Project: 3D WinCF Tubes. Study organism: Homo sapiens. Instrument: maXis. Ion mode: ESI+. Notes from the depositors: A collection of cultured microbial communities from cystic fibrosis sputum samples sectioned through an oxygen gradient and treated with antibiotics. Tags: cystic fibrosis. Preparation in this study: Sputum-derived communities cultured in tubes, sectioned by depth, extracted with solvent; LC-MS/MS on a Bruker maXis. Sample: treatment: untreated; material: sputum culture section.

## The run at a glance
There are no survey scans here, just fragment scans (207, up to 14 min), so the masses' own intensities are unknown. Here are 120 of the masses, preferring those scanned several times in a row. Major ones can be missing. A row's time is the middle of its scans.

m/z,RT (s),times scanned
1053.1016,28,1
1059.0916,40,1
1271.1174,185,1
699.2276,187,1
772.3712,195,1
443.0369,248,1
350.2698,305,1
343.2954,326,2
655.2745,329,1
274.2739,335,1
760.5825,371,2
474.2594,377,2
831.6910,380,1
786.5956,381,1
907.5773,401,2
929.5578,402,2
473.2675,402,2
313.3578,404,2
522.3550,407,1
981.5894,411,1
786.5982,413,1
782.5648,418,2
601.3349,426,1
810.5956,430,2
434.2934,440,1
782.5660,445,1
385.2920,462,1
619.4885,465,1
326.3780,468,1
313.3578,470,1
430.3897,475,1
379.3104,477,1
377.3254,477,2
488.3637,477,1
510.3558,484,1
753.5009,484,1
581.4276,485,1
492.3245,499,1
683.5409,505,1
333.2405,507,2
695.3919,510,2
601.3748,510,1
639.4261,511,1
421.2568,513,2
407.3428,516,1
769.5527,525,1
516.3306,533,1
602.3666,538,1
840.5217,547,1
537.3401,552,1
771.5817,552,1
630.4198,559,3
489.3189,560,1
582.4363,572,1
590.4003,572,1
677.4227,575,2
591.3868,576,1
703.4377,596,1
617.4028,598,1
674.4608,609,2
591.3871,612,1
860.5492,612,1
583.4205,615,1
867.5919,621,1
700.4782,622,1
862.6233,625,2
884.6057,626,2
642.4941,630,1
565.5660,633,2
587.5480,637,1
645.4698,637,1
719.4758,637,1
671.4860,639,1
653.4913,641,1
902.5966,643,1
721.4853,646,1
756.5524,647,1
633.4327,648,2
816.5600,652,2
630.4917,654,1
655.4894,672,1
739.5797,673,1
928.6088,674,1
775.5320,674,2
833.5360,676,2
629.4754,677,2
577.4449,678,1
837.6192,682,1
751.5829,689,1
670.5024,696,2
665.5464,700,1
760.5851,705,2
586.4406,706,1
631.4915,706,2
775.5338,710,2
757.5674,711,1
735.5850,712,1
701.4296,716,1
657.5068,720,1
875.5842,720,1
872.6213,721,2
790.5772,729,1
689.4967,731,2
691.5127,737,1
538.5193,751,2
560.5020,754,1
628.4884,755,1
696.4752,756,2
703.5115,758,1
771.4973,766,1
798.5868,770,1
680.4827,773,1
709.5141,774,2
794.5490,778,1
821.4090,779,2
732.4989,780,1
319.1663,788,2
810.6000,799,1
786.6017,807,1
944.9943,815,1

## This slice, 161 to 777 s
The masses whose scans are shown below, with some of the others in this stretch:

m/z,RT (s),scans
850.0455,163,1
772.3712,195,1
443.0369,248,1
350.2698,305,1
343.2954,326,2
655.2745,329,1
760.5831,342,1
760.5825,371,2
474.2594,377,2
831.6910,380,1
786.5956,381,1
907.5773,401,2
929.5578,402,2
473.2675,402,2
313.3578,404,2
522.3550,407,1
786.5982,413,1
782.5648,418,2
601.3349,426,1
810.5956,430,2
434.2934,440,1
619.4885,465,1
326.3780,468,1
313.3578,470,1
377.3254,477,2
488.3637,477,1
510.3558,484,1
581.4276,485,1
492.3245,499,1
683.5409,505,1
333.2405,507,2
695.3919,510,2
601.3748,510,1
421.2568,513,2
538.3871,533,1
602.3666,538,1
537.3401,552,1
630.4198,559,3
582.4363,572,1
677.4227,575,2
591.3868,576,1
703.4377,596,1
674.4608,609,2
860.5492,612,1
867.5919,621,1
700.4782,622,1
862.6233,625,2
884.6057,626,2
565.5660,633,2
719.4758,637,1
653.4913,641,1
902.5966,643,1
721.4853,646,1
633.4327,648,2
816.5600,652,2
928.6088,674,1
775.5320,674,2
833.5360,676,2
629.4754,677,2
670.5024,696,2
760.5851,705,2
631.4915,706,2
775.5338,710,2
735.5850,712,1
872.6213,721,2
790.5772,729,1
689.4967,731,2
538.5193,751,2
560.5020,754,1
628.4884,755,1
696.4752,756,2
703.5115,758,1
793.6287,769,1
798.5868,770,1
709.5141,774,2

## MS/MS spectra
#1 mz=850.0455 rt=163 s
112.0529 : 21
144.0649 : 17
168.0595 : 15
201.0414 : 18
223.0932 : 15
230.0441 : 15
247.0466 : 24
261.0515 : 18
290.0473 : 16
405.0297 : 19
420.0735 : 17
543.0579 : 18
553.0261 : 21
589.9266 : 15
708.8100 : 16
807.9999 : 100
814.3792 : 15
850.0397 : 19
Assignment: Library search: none. Formula: undetermined. Losses from the precursor: C3H6 to 807.9999. Low-mass fragments fit 144.0649 C6H10NO3+.

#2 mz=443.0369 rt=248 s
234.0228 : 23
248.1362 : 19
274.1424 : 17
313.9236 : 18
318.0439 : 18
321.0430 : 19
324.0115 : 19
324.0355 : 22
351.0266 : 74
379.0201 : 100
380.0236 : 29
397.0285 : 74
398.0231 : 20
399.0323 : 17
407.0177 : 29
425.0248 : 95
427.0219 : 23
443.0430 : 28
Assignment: Formula only (level 4): C14H13BrF2N8O2, [M+H]+.
Annotated peaks:
- 425.0248: C14H12BrF2N8O+
- 407.0177: C14H10BrF2N8+

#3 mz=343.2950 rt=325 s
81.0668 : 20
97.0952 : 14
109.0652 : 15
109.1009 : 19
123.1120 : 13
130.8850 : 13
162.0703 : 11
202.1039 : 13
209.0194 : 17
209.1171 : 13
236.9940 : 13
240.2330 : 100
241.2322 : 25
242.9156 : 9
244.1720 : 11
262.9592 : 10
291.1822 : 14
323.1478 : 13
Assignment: The ion is C19H39N2O3+. Much of the strong signal is not assigned to this ion.

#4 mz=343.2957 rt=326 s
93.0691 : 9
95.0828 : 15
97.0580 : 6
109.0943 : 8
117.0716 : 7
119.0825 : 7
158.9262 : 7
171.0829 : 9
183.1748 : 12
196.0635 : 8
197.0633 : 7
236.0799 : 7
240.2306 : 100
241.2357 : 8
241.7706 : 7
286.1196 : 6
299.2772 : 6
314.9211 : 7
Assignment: The ion is C19H39N2O3+. Estimated probability 0.99. Class: Carboxylic acids and derivatives.
Annotated peaks:
- 240.2306: C15H30NO+
- 183.1748: C12H23O+
- 119.0825: C4H11N2O2+
- 93.0691: C7H9+

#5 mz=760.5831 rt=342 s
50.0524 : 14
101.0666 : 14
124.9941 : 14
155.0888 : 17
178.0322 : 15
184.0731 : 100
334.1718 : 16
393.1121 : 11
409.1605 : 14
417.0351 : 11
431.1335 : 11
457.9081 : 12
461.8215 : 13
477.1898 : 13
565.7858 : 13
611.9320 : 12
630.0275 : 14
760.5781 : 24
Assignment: [M+H]+ of PC 34:1, C42H82NO8P (rule-based lipid annotation).
Annotated peaks:
- 760.5781: C42H83NO8P+ (precursor)
- 184.0731: C5H15NO4P+

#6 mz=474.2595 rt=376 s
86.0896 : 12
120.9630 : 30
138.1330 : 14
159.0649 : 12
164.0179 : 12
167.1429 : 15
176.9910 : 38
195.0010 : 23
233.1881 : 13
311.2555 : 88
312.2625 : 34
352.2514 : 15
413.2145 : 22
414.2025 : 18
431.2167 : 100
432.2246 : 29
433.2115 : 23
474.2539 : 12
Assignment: Probably LPE 16:1, C21H42NO7P, as [M+Na]+. Estimated probability 0.75.
Annotated peaks:
- 474.2539: C21H42NNaO7P+ (precursor)
- 431.2167: C19H37NaO7P+
- 414.2025: C18H34NNaO6P+
- 195.0010: C3H9NaO6P+
- 176.9910: C3H7NaO5P+
- 167.1429: C11H19O+
- 159.0649: C7H11O4+

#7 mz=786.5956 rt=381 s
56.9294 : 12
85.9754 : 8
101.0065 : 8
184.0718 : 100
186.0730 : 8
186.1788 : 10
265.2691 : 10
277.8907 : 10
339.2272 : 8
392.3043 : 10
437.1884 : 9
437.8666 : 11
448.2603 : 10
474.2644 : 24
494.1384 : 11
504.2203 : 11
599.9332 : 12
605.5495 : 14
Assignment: PC 36:2, C44H84NO8P, [M+H]+; phosphatidylcholine by its class-specific fragments.
Annotated peaks:
- 605.5495: C39H73O4+
- 339.2272: C16H36O5P+
- 184.0718: C5H15NO4P+

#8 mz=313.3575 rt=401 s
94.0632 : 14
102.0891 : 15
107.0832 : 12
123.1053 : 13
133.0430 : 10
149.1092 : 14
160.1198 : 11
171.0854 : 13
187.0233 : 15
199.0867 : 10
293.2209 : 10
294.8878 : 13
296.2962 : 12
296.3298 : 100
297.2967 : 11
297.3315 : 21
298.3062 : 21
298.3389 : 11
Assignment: The ion is C20H45N2+. Much of the strong signal is not assigned to this ion.

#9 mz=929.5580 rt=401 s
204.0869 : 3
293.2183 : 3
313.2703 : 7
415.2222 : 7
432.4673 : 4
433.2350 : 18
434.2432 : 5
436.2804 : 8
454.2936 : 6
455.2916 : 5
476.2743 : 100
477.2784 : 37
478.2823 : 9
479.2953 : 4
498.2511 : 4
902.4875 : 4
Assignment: Ion formula probably C42H88N2NaO14P2+. Estimated probability 0.60.
Annotated peaks:
- 313.2703: C19H37O3+

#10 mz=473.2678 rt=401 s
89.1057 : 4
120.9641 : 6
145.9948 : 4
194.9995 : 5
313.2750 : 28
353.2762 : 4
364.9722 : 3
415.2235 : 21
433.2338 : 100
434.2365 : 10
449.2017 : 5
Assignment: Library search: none. Candidate ion formulas, none certain: C23H41N2O6S+, score 0.08.

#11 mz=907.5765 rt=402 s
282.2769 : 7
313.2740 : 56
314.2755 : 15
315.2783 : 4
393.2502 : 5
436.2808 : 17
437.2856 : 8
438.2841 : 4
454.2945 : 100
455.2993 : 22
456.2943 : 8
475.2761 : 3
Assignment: The ion is C42H89N2O14P2+. Estimated probability 1.00. Class: Glycerophospholipids.
Annotated peaks:
- 438.2841: C24H40NO6+
- 282.2769: C18H36NO+

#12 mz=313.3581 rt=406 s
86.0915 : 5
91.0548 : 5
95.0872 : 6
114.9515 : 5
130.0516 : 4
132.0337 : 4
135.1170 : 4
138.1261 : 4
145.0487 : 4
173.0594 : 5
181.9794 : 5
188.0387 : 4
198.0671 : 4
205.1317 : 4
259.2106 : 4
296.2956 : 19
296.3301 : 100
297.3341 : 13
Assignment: C20H45N2+; most likely C20H44N2 as [M+H]+. No structure assigned. Estimated probability 0.83. Class: Organonitrogen compounds.
Annotated peaks:
- 296.3301: C20H42N+

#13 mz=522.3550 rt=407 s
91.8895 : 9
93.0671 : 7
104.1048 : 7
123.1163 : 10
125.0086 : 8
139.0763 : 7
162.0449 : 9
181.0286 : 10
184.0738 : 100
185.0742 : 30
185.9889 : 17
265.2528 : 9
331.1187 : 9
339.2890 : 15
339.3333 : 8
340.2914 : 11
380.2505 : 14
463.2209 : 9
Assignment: The ion is C26H53NO7P+. Estimated probability 0.93. Class: Glycerophospholipids.
Annotated peaks:
- 339.2890: C21H39O3+
- 265.2528: C18H33O+
- 139.0763: C8H11O2+
- 123.1163: C9H15+

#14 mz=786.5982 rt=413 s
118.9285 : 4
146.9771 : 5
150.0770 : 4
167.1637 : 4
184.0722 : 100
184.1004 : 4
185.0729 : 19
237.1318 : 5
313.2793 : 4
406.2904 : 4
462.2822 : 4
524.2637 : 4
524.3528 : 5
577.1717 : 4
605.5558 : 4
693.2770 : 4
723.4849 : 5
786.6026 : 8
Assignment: The ion is C44H85NO8P+. Estimated probability 0.98.
Annotated peaks:
- 786.6026: C44H85NO8P+ (precursor)
- 605.5558: C36H78O4P+
- 184.0722: C5H15NO4P+

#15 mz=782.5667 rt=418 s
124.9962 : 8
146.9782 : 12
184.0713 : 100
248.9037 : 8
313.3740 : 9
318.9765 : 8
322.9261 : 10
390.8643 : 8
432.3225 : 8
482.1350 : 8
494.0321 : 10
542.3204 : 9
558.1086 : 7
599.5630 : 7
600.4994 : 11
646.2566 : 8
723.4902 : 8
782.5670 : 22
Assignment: C44H81NO8P+; most likely C44H80NO8P as [M+H]+. No structure assigned. Estimated probability 0.87. Class: Glycerophospholipids.
Annotated peaks:
- 782.5670: C44H81NO8P+ (precursor)
- 723.4902: C41H72O8P+
- 600.4994: C38H66NO4+
- 542.3204: C28H49NO7P+
- 432.3225: C23H47NO4P+
- 184.0713: C5H15NO4P+

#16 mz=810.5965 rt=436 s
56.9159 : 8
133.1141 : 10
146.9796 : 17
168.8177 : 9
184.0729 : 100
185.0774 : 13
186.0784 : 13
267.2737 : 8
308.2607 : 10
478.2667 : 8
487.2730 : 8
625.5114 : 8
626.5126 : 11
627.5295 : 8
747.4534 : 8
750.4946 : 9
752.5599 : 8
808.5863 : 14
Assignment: Probably PC 38:4, C46H84NO8P, as [M+H]+. Estimated probability 0.75.
Annotated peaks:
- 752.5599: C43H79NO7P+
- 184.0729: C5H15NO4P+

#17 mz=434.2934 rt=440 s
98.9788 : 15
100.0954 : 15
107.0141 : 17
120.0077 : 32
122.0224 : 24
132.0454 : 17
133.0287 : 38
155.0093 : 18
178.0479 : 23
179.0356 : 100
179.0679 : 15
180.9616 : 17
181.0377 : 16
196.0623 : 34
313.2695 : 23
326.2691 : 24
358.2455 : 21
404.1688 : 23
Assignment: Ion formula probably C22H44NO5S+.

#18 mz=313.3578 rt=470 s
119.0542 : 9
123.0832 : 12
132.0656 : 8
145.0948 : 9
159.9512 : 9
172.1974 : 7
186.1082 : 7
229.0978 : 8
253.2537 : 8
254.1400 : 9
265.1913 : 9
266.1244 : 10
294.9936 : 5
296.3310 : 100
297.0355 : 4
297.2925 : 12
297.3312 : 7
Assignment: Ion formula probably C20H45N2+. Estimated probability 0.83.
Annotated peaks:
- 296.3310: C20H42N+

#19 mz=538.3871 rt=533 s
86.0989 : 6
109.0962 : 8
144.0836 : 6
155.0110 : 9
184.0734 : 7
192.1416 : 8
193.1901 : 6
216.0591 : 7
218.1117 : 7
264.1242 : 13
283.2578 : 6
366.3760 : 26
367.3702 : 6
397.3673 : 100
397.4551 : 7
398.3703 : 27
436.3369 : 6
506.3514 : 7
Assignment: The ion is C27H57NO7P+. Estimated probability 0.90. Class: Glycerophospholipids.
Annotated peaks:
- 397.3673: C25H49O3+
- 184.0734: C5H15NO4P+

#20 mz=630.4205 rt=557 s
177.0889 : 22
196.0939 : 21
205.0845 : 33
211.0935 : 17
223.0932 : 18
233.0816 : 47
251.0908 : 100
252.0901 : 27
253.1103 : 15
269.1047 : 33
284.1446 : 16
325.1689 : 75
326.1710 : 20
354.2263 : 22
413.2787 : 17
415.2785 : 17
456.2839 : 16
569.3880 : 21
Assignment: Ion formula probably C33H60NO10+. A better scan would help confirm this. Estimated probability 0.75.
Annotated peaks:
- 354.2263: C19H32NO5+
- 284.1446: C21H18N+
- 251.0908: C13H15O5+
- 233.0816: C13H13O4+
- 205.0845: C12H13O3+
- 177.0889: C11H13O2+

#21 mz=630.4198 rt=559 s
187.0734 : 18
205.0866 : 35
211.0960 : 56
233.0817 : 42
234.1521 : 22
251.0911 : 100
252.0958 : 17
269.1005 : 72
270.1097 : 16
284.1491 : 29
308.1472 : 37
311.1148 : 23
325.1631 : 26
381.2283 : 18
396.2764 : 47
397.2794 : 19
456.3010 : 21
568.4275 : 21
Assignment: Ion formula probably C33H60NO10+. A better scan would help confirm this. Estimated probability 0.74.
Annotated peaks:
- 396.2764: C22H38NO5+
- 381.2283: C21H33O6+
- 325.1631: C17H25O6+
- 308.1472: C16H22NO5+
- 284.1491: C14H22NO5+
- 270.1097: C16H16NO3+
- 269.1005: C13H17O6+
- 251.0911: C13H15O5+
- 233.0817: C13H13O4+
- 211.0960: C11H15O4+
- 205.0866: C12H13O3+
- 187.0734: C12H11O2+

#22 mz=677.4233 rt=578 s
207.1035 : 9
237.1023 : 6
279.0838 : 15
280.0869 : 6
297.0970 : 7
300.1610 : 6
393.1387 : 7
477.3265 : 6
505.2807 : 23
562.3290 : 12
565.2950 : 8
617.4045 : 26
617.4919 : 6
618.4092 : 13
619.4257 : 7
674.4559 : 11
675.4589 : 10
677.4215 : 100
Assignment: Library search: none. Formula: undetermined. Losses from the precursor: C2H4O2 to 617.4045.

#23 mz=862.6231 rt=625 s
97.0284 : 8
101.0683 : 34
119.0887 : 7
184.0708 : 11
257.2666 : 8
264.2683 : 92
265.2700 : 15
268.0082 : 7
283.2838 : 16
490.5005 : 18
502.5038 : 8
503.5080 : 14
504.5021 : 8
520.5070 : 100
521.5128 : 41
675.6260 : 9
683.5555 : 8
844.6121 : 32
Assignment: [M+H]+ of C46H87NO13. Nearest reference: Hex2Cer 18:1;O2/16:0; the fit is partial.
Annotated peaks:
- 844.6121: C46H86NO12+
- 520.5070: C34H66NO2+
- 490.5005: C33H64NO+
- 264.2683: C18H34N+

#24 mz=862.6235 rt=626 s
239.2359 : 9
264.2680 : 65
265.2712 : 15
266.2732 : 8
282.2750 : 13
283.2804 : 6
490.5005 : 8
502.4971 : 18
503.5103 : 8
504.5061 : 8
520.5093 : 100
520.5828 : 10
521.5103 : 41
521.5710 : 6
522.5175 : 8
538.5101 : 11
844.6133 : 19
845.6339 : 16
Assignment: A weak lead: Hex2Cer 34:1;O2, C46H87NO13, [M+H]+. Estimated probability 0.58.
Annotated peaks:
- 844.6133: C46H86NO12+
- 520.5828: C36H74N+
- 520.5093: C34H66NO2+
- 502.4971: C34H64NO+
- 490.5005: C33H64NO+
- 264.2680: C18H34N+
- 239.2359: C16H31O+

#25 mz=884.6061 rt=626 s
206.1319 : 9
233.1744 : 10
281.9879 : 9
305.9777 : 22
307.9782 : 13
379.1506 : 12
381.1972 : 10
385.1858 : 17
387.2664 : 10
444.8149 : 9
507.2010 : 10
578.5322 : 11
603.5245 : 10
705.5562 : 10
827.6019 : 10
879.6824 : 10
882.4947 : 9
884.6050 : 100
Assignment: Elutes with scan 23, and the two masses fit one molecule, C46H87NO13, as [M+H]+ there and [M+Na]+ here. The ion is then C46H87NNaO13+.
Annotated peaks:
- 884.6050: C46H87NNaO13+ (precursor)
- 705.5562: C41H78NaO7+
- 385.1858: C19H29O8+
- 233.1744: C12H25O4+

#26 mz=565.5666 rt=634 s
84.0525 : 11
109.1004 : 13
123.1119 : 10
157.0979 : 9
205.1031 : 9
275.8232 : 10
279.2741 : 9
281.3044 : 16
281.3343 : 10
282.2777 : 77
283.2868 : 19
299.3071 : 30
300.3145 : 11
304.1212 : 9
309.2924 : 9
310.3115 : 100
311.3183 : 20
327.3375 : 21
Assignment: Ion formula probably C36H73N2O2+. Estimated probability 0.58.
Annotated peaks:
- 327.3375: C20H43N2O+
- 310.3115: C20H40NO+
- 299.3071: C18H39N2O+
- 282.2777: C18H36NO+
- 157.0979: C7H13N2O2+
- 109.1004: C8H13+
Candidates for C36H72N2O2 [M+H]+, with the chance of each:
- N-[2-(hexadecanoylamino)ethyl]octadecanamide, CCCCCCCCCCCCCCCCCC(=O)NCCNC(=O)CCCCCCCCCCCCCCC, p=0.20
- N-[4-(hexadecanoylamino)butyl]hexadecanamide, CCCCCCCCCCCCCCCC(=O)NCCCCNC(=O)CCCCCCCCCCCCCCC, p=0.14
- other, p=0.66

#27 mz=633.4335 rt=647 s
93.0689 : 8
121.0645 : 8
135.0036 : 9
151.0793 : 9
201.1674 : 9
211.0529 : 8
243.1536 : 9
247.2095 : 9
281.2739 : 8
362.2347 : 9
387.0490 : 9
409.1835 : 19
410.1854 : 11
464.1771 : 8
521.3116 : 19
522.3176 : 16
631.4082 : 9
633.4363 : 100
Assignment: Ion formula probably C35H62NaO8+.

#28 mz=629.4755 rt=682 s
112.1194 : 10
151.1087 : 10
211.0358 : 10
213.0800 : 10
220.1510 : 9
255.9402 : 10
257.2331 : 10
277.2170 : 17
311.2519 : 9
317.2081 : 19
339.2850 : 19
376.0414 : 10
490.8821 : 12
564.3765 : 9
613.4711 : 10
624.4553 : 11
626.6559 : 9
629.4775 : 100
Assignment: Ion formula probably C37H66NaO6+. This spectrum alone may not be enough to confirm it.

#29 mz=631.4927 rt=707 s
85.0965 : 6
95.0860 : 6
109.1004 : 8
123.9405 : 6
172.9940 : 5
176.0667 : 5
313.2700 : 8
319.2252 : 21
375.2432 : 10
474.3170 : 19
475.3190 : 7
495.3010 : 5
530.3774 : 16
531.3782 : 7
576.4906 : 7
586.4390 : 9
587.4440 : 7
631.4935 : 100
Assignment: Ion formula probably C39H67O6+. A better scan would help confirm this.

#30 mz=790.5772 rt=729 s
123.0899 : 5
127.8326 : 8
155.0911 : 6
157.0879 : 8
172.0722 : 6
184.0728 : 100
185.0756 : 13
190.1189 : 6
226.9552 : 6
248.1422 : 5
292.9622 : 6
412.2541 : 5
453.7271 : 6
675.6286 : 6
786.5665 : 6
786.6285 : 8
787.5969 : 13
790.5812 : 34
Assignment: Level 3: PC O-38:7 | C46H80NO7P | [M+H]+.
Annotated peaks:
- 790.5812: C46H81NO7P+ (precursor)
- 184.0728: C5H15NO4P+
- 172.0722: C4H15NO4P+

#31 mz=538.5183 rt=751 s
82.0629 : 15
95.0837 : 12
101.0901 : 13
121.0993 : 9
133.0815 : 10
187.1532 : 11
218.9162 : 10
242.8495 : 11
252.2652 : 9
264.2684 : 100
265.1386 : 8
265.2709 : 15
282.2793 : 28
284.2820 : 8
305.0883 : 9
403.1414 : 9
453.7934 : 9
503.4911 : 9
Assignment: [M+H]+ of Cer 18:1;O2/16:0, C34H67NO3 (rule-based lipid annotation).
Annotated peaks:
- 282.2793: C18H36NO+
- 264.2684: C18H34N+

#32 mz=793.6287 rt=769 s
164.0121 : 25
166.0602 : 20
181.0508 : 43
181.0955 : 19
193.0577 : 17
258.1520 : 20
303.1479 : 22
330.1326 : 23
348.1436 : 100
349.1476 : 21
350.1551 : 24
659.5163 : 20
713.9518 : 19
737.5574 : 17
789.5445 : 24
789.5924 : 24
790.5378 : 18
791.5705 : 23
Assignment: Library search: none. Formula: undetermined.

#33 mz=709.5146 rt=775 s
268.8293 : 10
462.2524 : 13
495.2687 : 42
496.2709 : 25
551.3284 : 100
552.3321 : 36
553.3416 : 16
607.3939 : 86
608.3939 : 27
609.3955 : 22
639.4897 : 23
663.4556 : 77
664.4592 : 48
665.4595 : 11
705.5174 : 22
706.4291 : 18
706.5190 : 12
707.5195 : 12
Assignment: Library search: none. Formula: undetermined. Losses from the precursor: C2H7N to 664.4592.

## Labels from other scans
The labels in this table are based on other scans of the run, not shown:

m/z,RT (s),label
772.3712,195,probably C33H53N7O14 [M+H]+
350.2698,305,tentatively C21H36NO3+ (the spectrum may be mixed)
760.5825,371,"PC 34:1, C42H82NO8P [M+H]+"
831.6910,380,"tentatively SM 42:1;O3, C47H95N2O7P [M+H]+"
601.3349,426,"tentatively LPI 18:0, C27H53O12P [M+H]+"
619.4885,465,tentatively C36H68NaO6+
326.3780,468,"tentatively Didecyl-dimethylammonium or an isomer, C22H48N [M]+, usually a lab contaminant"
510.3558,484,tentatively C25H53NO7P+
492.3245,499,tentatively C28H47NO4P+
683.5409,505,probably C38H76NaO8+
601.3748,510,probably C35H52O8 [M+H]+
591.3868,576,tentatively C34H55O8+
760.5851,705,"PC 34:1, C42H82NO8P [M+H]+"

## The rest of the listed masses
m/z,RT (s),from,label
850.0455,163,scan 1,unassigned
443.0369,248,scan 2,probably C14H13BrF2N8O2 [M+H]+
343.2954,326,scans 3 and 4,probably C19H39N2O3+ (the spectrum may be mixed)
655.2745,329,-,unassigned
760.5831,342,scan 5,"PC 34:1, C42H82NO8P [M+H]+"
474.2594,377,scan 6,"likely LPE 16:1, C21H42NO7P [M+Na]+"
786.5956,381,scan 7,"PC 36:2, C44H84NO8P [M+H]+"
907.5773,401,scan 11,C42H89N2O14P2+
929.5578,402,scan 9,tentatively C42H88N2NaO14P2+
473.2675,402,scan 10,unassigned
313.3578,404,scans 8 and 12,probably C20H44N2 [M+H]+
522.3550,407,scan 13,C26H53NO7P+
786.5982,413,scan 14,C44H85NO8P+
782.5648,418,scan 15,probably C44H80NO8P [M+H]+
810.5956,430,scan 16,"likely PC 38:4, C46H84NO8P [M+H]+"
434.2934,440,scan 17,tentatively C22H44NO5S+
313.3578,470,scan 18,tentatively C20H45N2+
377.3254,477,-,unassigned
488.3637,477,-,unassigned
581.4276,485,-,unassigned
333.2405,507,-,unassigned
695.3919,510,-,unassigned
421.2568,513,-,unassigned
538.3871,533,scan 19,C27H57NO7P+
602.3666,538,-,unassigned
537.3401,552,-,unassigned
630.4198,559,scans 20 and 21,tentatively C33H60NO10+
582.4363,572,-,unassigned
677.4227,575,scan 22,unassigned
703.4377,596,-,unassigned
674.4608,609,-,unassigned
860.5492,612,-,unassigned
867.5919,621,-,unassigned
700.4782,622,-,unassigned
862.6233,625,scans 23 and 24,"tentatively Hex2Cer 18:1;O2/16:0 or an isomer, C46H87NO13 [M+H]+"
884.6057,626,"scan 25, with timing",probably [M+Na]+ of the molecule that gives 862.6233 (tentatively Hex2Cer 18:1;O2/16:0 or an isomer)
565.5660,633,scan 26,tentatively C36H73N2O2+
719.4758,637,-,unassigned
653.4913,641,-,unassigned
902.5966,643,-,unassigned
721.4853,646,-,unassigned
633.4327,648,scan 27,tentatively C35H62NaO8+
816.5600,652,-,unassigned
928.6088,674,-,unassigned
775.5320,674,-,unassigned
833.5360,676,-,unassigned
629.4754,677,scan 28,tentatively C37H66NaO6+
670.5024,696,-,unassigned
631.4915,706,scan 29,tentatively C39H67O6+
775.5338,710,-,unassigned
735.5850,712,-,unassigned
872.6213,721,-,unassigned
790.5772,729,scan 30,"PC O-38:7, C46H80NO7P [M+H]+"
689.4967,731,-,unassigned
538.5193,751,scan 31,"Cer 18:1;O2/16:0, C34H67NO3 [M+H]+"
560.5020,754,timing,probably [M+Na]+ of the molecule that gives 538.5193 (Cer 18:1;O2/16:0)
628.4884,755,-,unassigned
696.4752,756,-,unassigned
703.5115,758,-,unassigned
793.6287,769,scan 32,unassigned
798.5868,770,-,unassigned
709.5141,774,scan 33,unassigned

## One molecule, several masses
- At 625 s, 2 masses probably come from one molecule, tentatively Hex2Cer 18:1;O2/16:0 or an isomer (C46H87NO13): 862.6233 [M+H]+ and 884.6057 [M+Na]+.
- At 751 s, 2 masses probably come from one molecule, Cer 18:1;O2/16:0 (C34H67NO3): 538.5193 [M+H]+ and 560.5020 [M+Na]+.